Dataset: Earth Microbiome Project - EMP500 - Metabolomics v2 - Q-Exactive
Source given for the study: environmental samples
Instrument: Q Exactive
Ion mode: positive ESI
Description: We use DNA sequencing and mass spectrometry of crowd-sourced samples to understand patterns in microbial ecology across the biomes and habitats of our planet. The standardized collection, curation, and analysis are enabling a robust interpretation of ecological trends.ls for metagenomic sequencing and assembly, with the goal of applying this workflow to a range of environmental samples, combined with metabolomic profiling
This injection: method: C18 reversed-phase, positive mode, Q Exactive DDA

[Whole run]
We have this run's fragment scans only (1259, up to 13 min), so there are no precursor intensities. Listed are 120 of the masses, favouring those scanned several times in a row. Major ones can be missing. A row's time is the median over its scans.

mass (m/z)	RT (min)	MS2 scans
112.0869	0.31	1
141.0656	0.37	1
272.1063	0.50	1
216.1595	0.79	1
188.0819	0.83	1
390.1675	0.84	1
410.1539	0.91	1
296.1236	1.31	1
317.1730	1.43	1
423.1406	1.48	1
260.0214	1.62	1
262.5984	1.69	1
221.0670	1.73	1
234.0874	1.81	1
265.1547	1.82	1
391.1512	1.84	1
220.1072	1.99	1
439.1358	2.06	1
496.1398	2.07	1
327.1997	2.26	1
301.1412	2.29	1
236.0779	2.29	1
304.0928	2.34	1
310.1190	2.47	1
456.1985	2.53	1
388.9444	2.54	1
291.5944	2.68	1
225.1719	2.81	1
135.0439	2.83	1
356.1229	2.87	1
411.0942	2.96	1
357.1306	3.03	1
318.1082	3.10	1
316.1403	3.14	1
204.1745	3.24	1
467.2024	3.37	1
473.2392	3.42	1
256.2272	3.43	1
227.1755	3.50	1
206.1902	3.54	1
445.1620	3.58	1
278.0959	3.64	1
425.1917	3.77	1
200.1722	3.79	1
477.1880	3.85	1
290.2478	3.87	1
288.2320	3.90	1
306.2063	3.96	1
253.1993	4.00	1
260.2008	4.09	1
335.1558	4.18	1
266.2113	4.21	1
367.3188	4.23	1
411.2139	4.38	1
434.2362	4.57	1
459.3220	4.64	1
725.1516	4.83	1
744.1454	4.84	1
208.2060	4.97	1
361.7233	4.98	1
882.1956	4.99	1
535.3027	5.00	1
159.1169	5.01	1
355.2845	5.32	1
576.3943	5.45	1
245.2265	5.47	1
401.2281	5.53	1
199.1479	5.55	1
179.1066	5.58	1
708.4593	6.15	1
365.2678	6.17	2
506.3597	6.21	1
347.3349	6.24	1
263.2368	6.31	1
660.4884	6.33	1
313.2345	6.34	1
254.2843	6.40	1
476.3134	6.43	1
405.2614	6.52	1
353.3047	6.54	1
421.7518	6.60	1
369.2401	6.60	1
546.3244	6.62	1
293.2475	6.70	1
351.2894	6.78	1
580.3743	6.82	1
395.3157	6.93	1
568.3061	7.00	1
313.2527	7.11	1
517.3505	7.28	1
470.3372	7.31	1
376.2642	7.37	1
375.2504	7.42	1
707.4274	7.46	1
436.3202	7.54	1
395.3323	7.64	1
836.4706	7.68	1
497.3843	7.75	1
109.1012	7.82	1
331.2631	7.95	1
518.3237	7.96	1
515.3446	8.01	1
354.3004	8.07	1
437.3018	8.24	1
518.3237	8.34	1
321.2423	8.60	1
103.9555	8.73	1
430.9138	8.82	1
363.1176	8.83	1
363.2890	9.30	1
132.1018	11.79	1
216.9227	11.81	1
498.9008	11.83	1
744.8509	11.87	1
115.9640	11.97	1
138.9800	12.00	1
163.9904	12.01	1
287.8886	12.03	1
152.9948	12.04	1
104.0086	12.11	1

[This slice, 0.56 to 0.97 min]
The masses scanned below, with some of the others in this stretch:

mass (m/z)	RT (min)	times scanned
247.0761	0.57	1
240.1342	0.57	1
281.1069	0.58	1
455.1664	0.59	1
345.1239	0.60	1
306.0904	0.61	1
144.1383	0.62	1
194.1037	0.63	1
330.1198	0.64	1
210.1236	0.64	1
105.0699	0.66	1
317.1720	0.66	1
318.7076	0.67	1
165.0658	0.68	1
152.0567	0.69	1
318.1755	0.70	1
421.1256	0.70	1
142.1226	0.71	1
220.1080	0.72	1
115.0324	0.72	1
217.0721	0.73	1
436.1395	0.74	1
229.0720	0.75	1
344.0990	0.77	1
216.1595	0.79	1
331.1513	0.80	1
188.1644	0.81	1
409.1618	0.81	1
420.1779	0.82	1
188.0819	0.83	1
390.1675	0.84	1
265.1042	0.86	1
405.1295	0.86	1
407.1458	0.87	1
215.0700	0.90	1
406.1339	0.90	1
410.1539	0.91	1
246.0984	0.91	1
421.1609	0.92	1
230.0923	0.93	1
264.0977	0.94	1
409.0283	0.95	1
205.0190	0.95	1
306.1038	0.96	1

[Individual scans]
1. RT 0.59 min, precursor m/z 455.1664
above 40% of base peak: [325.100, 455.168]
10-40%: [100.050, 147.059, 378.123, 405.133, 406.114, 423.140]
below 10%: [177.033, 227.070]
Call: Mass differences fit CH4O to 423.140. By mass alone: 100.050 C3H6N3O+.

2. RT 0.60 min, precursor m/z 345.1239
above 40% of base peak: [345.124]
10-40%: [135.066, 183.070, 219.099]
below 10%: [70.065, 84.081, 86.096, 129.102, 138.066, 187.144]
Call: By mass alone: 138.066 C6H8N3O+, 135.066 C6H7N4+, 129.102 C6H13N2O+, 86.096 C5H12N+, 84.081 C5H10N+, 70.065 C4H8N+.

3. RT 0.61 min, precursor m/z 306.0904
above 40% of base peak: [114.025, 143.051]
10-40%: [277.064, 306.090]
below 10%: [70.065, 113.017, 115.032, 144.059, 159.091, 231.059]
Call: Formula only (level 4): C14H15N3O3S, [M+H]+.
Assigned peaks:
- m/z 113.017 C4H5N2S+
- m/z 115.032 C4H7N2S+
- m/z 231.059 C12H11N2OS+
- m/z 277.064 C13H13N2O3S+
- m/z 306.090 precursor

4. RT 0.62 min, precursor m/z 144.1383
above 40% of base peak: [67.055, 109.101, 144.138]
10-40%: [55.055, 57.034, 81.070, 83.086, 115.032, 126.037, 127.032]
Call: Composition C8H18NO+; not identified further. Estimated probability 1.00.
Assigned peaks:
- m/z 55.055 C4H7+
- m/z 57.034 C3H5O+
- m/z 67.055 C5H7+
- m/z 81.070 C6H9+
- m/z 83.086 C6H11+
- m/z 109.101 C8H13+
- m/z 144.138 precursor

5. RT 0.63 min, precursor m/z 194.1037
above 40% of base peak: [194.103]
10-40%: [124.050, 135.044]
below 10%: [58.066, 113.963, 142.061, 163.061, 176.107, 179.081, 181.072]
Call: Composition C8H12N5O+; not identified further.

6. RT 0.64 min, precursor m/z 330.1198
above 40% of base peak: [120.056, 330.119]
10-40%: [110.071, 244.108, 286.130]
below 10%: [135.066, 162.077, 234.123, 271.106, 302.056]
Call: Likely formula C15H15N5O4 ([M+H]+, ion C15H16N5O4+). Estimated probability 0.82.
Assigned peaks:
- m/z 110.071 C5H8N3+
- m/z 120.056 C6H6N3+
- m/z 135.066 C6H7N4+
- m/z 162.077 C7H8N5+
- m/z 234.123 C12H16N3O2+
- m/z 244.108 C13H14N3O2+
- m/z 271.106 C13H13N5O2+•
- m/z 286.130 C14H16N5O2+
- m/z 330.119 precursor

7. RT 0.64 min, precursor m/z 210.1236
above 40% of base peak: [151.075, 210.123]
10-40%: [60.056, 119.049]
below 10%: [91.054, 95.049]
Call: Composition C10H16N3O2+; not identified further. Estimated probability 0.93.
Assigned peaks:
- m/z 91.054 C7H7+
- m/z 119.049 C8H7O+
- m/z 151.075 C9H11O2+
- m/z 210.123 precursor

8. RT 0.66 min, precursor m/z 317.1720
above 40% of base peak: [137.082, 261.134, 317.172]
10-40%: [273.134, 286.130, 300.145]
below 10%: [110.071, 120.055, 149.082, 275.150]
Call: Likely formula C15H20N6O2 ([M+H]+, ion C15H21N6O2+). Estimated probability 0.70.
Assigned peaks:
- m/z 110.071 C5H8N3+
- m/z 120.055 C6H6N3+
- m/z 137.082 C6H9N4+
- m/z 149.082 C7H9N4+
- m/z 261.134 C13H17N4O2+
- m/z 273.134 C14H17N4O2+
- m/z 275.150 C14H19N4O2+
- m/z 286.130 C14H16N5O2+
- m/z 300.145 C15H18N5O2+
- m/z 317.172 precursor

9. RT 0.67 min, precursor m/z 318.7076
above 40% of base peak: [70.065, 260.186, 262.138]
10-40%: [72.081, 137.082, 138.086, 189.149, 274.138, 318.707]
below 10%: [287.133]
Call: By mass alone: 72.081 C4H10N+, 70.065 C4H8N+.

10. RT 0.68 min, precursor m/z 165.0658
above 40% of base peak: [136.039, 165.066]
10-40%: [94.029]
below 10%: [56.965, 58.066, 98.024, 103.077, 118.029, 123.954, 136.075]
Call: Composition C8H9N2O2+; not identified further. Estimated probability 1.00.
Assigned peaks:
- m/z 94.029 C5H4NO+
- m/z 118.029 C7H4NO+
- m/z 136.039 C7H6NO2+
- m/z 165.066 precursor

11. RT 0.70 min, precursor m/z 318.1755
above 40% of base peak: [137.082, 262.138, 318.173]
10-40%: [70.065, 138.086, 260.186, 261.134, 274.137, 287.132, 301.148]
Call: Tentative composition C15H21N6O2+. The selected precursor is its M+1 isotope peak.

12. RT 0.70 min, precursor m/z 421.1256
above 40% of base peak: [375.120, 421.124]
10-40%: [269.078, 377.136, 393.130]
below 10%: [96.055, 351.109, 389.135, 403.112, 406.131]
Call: Ranked ion formulas (unconfirmed): C20H17N6O5+ 0.70. Top candidate: [M+H]+ of C20H16N6O5. Under C20H17N6O5+: fragment formulas: 393.130 C19H17N6O4+, 377.136 C19H17N6O3+, 375.120 C19H15N6O3+, 351.109 C18H15N4O4+, 269.078 C12H9N6O2+, 96.055 C4H6N3+. Mass differences fit CO to 393.130, CO2 to 377.136, CH2O2 to 375.120.

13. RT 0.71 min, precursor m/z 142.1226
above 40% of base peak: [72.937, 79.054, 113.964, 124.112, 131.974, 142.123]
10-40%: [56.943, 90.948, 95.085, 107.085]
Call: Composition C8H16NO+; not identified further.

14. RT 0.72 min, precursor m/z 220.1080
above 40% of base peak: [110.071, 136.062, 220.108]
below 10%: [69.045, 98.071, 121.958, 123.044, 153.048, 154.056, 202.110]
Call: Likely formula C11H13N3O2 ([M+H]+, ion C11H14N3O2+). Estimated probability 0.80.
Assigned peaks:
- m/z 98.071 C4H8N3+
- m/z 110.071 C5H8N3+
- m/z 220.108 precursor

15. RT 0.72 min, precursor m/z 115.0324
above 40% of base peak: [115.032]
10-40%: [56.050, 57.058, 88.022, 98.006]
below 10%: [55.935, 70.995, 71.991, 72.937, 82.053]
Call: Likely formula C4H6N2S ([M+H]+, ion C4H7N2S+). Estimated probability 0.97.
Assigned peaks:
- m/z 56.050 C3H6N+
- m/z 70.995 C3H3S+
- m/z 71.991 C2H2NS+
- m/z 88.022 C3H6NS+
- m/z 98.006 C4H4NS+
- m/z 115.032 precursor
Structure candidates for C4H6N2S [M+H]+, most likely first:
- 4-methyl-1,3-dihydroimidazole-2-thione, Cc1c[nH]c(=S)[nH]1: 0.07
- 3,4-dihydro-2H-1,2-thiazole-1-carbonitrile, N#CS1=CCCN1: 0.04
- CC(N)=CSC#N (in silico): 0.04
- other: 0.85

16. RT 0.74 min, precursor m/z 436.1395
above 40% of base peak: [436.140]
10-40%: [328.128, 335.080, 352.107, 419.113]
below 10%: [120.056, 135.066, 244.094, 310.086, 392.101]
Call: Ranked ion formulas (unconfirmed): C17H22N7O5S+ 0.28. Mass differences fit NH3 to 419.113. By mass alone: 135.066 C6H7N4+, 120.056 C6H6N3+.

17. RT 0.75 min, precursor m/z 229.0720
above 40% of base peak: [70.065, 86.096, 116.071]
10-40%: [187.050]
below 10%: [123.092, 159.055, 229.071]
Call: Composition C11H9N4O2+; not identified further. This scan alone may not settle the call.

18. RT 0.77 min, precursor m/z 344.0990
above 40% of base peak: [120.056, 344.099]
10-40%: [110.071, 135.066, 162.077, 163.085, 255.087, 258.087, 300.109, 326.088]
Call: Tentative composition C15H14N5O5+. Estimated probability 0.53.
Assigned peaks:
- m/z 110.071 C5H8N3+
- m/z 120.056 C6H6N3+
- m/z 135.066 C6H7N4+
- m/z 162.077 C7H8N5+
- m/z 163.085 C7H9N5+•
- m/z 255.087 C13H11N4O2+
- m/z 258.087 C13H12N3O3+
- m/z 300.109 C14H14N5O3+
- m/z 326.088 C15H12N5O4+
- m/z 344.099 precursor

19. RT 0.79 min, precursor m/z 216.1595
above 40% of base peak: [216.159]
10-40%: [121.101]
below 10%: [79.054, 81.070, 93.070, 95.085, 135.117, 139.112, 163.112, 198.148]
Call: Likely formula C11H21NO3 ([M+H]+, ion C11H22NO3+). Estimated probability 0.88.
Assigned peaks:
- m/z 79.054 C6H7+
- m/z 81.070 C6H9+
- m/z 93.070 C7H9+
- m/z 95.085 C7H11+
- m/z 121.101 C9H13+
- m/z 135.117 C10H15+
- m/z 139.112 C9H15O+
- m/z 163.112 C11H15O+
- m/z 198.148 C11H20NO2+
- m/z 216.159 precursor

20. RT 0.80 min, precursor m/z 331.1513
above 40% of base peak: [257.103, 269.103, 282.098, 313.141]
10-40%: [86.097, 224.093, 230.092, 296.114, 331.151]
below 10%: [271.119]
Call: Level 4: C15H18N6O3 | [M+H]+.
Assigned peaks:
- m/z 86.097 C5H12N+
- m/z 224.093 C12H10N5+
- m/z 230.092 C12H12N3O2+
- m/z 257.103 C13H13N4O2+
- m/z 269.103 C14H13N4O2+
- m/z 271.119 C14H15N4O2+
- m/z 282.098 C14H12N5O2+
- m/z 296.114 C15H14N5O2+
- m/z 313.141 C15H17N6O2+
- m/z 331.151 precursor

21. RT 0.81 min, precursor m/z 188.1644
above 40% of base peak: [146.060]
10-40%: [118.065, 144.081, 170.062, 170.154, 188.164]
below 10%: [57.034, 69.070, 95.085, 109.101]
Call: Composition C10H22NO2+; not identified further. Much of the strong signal is not assigned to this ion.

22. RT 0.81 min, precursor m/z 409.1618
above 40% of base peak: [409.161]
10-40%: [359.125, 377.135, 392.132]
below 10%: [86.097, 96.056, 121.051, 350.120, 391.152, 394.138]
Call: Mass differences fit CH4O to 377.135. By mass alone: 121.051 C5H5N4+, 96.056 C4H6N3+, 86.097 C5H12N+.

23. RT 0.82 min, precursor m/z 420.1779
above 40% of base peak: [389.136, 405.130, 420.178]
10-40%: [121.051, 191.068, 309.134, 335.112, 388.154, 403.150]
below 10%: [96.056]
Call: Mass differences fit NH3 to 403.150, CH5N to 389.136. By mass alone: 121.051 C5H5N4+, 96.056 C4H6N3+.

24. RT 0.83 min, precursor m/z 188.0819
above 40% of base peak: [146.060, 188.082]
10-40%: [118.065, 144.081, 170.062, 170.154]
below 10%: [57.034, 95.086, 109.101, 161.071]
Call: Composition C10H10N3O+; not identified further. Estimated probability 0.99.
Assigned peaks:
- m/z 57.034 C3H5O+
- m/z 118.065 C8H8N+
- m/z 146.060 C9H8NO+
- m/z 188.082 precursor

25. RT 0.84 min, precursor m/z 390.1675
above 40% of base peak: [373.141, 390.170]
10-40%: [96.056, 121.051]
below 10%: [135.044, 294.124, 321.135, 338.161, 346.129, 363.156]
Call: Likely formula C20H19N7O2 ([M+H]+, ion C20H20N7O2+). Estimated probability 0.76.
Assigned peaks:
- m/z 96.056 C4H6N3+
- m/z 121.051 C5H5N4+
- m/z 135.044 C8H7O2+
- m/z 294.124 C17H16N3O2+
- m/z 321.135 C18H17N4O2+
- m/z 346.129 C19H16N5O2+
- m/z 363.156 C19H19N6O2+
- m/z 373.141 C20H17N6O2+
- m/z 390.170 precursor

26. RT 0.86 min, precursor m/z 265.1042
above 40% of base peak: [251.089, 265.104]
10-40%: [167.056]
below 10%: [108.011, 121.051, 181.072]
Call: Ranked ion formulas (unconfirmed): C10H13N6O3+ 0.54. Top candidate: [M+H]+ of C10H12N6O3. Under C10H13N6O3+: assigned ions: 251.089 C9H11N6O3+, 167.056 C6H7N4O2+.

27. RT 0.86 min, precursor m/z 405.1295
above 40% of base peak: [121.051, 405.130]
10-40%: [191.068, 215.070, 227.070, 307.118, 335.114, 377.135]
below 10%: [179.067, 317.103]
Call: Ranked ion formulas (unconfirmed): C20H17N6O4+ 0.16. Mass differences fit CO to 377.135. By mass alone: 121.051 C5H5N4+.

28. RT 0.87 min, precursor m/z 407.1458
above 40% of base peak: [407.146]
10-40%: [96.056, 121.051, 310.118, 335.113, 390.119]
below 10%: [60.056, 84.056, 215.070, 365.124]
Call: Ranked ion formulas (unconfirmed): C20H19N6O4+ 0.59. Top candidate: [M+H]+ of C20H18N6O4. Under C20H19N6O4+: fragments: 390.119 C20H16N5O4+, 365.124 C19H17N4O4+, 335.113 C18H15N4O3+, 310.118 C17H16N3O3+, 215.070 C13H11O3+, 121.051 C5H5N4+, 96.056 C4H6N3+, 84.056 C3H6N3+. Mass differences fit NH3 to 390.119.

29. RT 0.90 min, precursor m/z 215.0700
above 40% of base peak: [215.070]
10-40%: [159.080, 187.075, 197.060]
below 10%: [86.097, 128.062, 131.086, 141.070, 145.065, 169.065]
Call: Precursor ion composition C13H11O3+; no structure assigned.
Assigned peaks:
- m/z 131.086 C10H11+
- m/z 141.070 C11H9+
- m/z 145.065 C10H9O+
- m/z 159.080 C11H11O+
- m/z 169.065 C12H9O+
- m/z 187.075 C12H11O2+
- m/z 197.060 C13H9O2+
- m/z 215.070 precursor

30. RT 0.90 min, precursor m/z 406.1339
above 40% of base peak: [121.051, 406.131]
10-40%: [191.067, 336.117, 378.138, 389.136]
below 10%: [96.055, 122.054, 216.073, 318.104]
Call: By mass alone: 121.051 C5H5N4+.

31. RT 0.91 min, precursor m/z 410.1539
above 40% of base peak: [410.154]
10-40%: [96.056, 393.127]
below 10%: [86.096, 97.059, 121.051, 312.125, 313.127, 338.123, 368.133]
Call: Mass differences fit NH3 to 393.127. By mass alone: 121.051 C5H5N4+, 96.056 C4H6N3+, 86.096 C5H12N+.

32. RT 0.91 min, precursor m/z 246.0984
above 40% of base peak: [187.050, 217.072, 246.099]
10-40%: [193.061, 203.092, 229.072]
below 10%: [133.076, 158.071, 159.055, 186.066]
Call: Tentatively N=C1NC(=O)C(=C2CCNC(=O)c3[nH]ccc32)N1 (C11H11N5O2, [M+H]+). Estimated probability 0.59.
Assigned peaks:
- m/z 133.076 C8H9N2+
- m/z 158.071 C9H8N3+
- m/z 159.055 C9H7N2O+
- m/z 186.066 C10H8N3O+
- m/z 187.050 C10H7N2O2+
- m/z 203.092 C10H11N4O+
- m/z 217.072 C10H9N4O2+
- m/z 229.072 C11H9N4O2+
- m/z 246.099 precursor
Structure candidates for C11H11N5O2 [M+H]+, most likely first:
- N=C1NC(=O)C(=C2CCNC(=O)c3[nH]ccc32)N1: 0.59
- NC1=NC(=C2CNC(=O)c3[nH]ccc3C2)C(=O)N1: 0.06
- other: 0.35

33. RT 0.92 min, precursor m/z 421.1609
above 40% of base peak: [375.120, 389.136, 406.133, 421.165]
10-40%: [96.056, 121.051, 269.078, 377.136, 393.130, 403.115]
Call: Mass differences fit C2H4 to 393.130, CH4O to 389.136, C2H6O to 375.120. By mass alone: 121.051 C5H5N4+, 96.056 C4H6N3+.

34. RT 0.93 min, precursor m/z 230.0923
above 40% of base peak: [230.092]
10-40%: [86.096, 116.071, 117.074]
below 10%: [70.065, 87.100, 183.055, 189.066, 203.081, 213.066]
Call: Likely formula C12H11N3O2 ([M+H]+, ion C12H12N3O2+).

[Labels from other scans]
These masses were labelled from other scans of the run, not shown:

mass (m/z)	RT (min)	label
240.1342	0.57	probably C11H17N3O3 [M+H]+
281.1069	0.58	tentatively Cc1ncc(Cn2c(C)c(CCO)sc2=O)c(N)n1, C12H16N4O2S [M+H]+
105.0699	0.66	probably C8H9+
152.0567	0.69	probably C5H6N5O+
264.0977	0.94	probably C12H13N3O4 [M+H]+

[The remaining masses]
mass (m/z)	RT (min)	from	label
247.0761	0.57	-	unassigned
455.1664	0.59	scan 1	unassigned
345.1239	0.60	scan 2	unassigned
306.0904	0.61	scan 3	probably C14H15N3O3S [M+H]+
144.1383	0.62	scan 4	C8H18NO+
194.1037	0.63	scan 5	probably C8H12N5O+
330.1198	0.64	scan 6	probably C15H15N5O4 [M+H]+
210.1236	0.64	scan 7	C10H16N3O2+
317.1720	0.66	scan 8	probably C15H20N6O2 [M+H]+
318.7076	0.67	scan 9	unassigned
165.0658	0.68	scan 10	C8H9N2O2+
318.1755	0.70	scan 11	perhaps an isotope peak of C15H21N6O2+
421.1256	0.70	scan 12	unassigned
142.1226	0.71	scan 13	probably C8H16NO+
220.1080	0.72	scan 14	probably C11H13N3O2 [M+H]+
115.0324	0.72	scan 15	probably C4H6N2S [M+H]+
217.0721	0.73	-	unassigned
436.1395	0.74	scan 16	unassigned
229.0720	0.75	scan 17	probably C11H9N4O2+
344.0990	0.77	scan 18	tentatively C15H14N5O5+
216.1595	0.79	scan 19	probably C11H21NO3 [M+H]+
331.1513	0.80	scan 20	probably C15H18N6O3 [M+H]+
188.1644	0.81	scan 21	probably C10H22NO2+ (the spectrum may be mixed)
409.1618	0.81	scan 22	unassigned
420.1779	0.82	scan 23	unassigned
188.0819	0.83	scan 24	C10H10N3O+
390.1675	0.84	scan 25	probably C20H19N7O2 [M+H]+
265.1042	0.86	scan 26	unassigned
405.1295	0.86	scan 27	unassigned
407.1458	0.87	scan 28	unassigned
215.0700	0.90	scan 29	C13H11O3+
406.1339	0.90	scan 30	unassigned
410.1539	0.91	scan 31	unassigned
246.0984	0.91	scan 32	tentatively N=C1NC(=O)C(=C2CCNC(=O)c3[nH]ccc32)N1, C11H11N5O2 [M+H]+
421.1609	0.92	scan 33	unassigned
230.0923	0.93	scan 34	probably C12H11N3O2 [M+H]+
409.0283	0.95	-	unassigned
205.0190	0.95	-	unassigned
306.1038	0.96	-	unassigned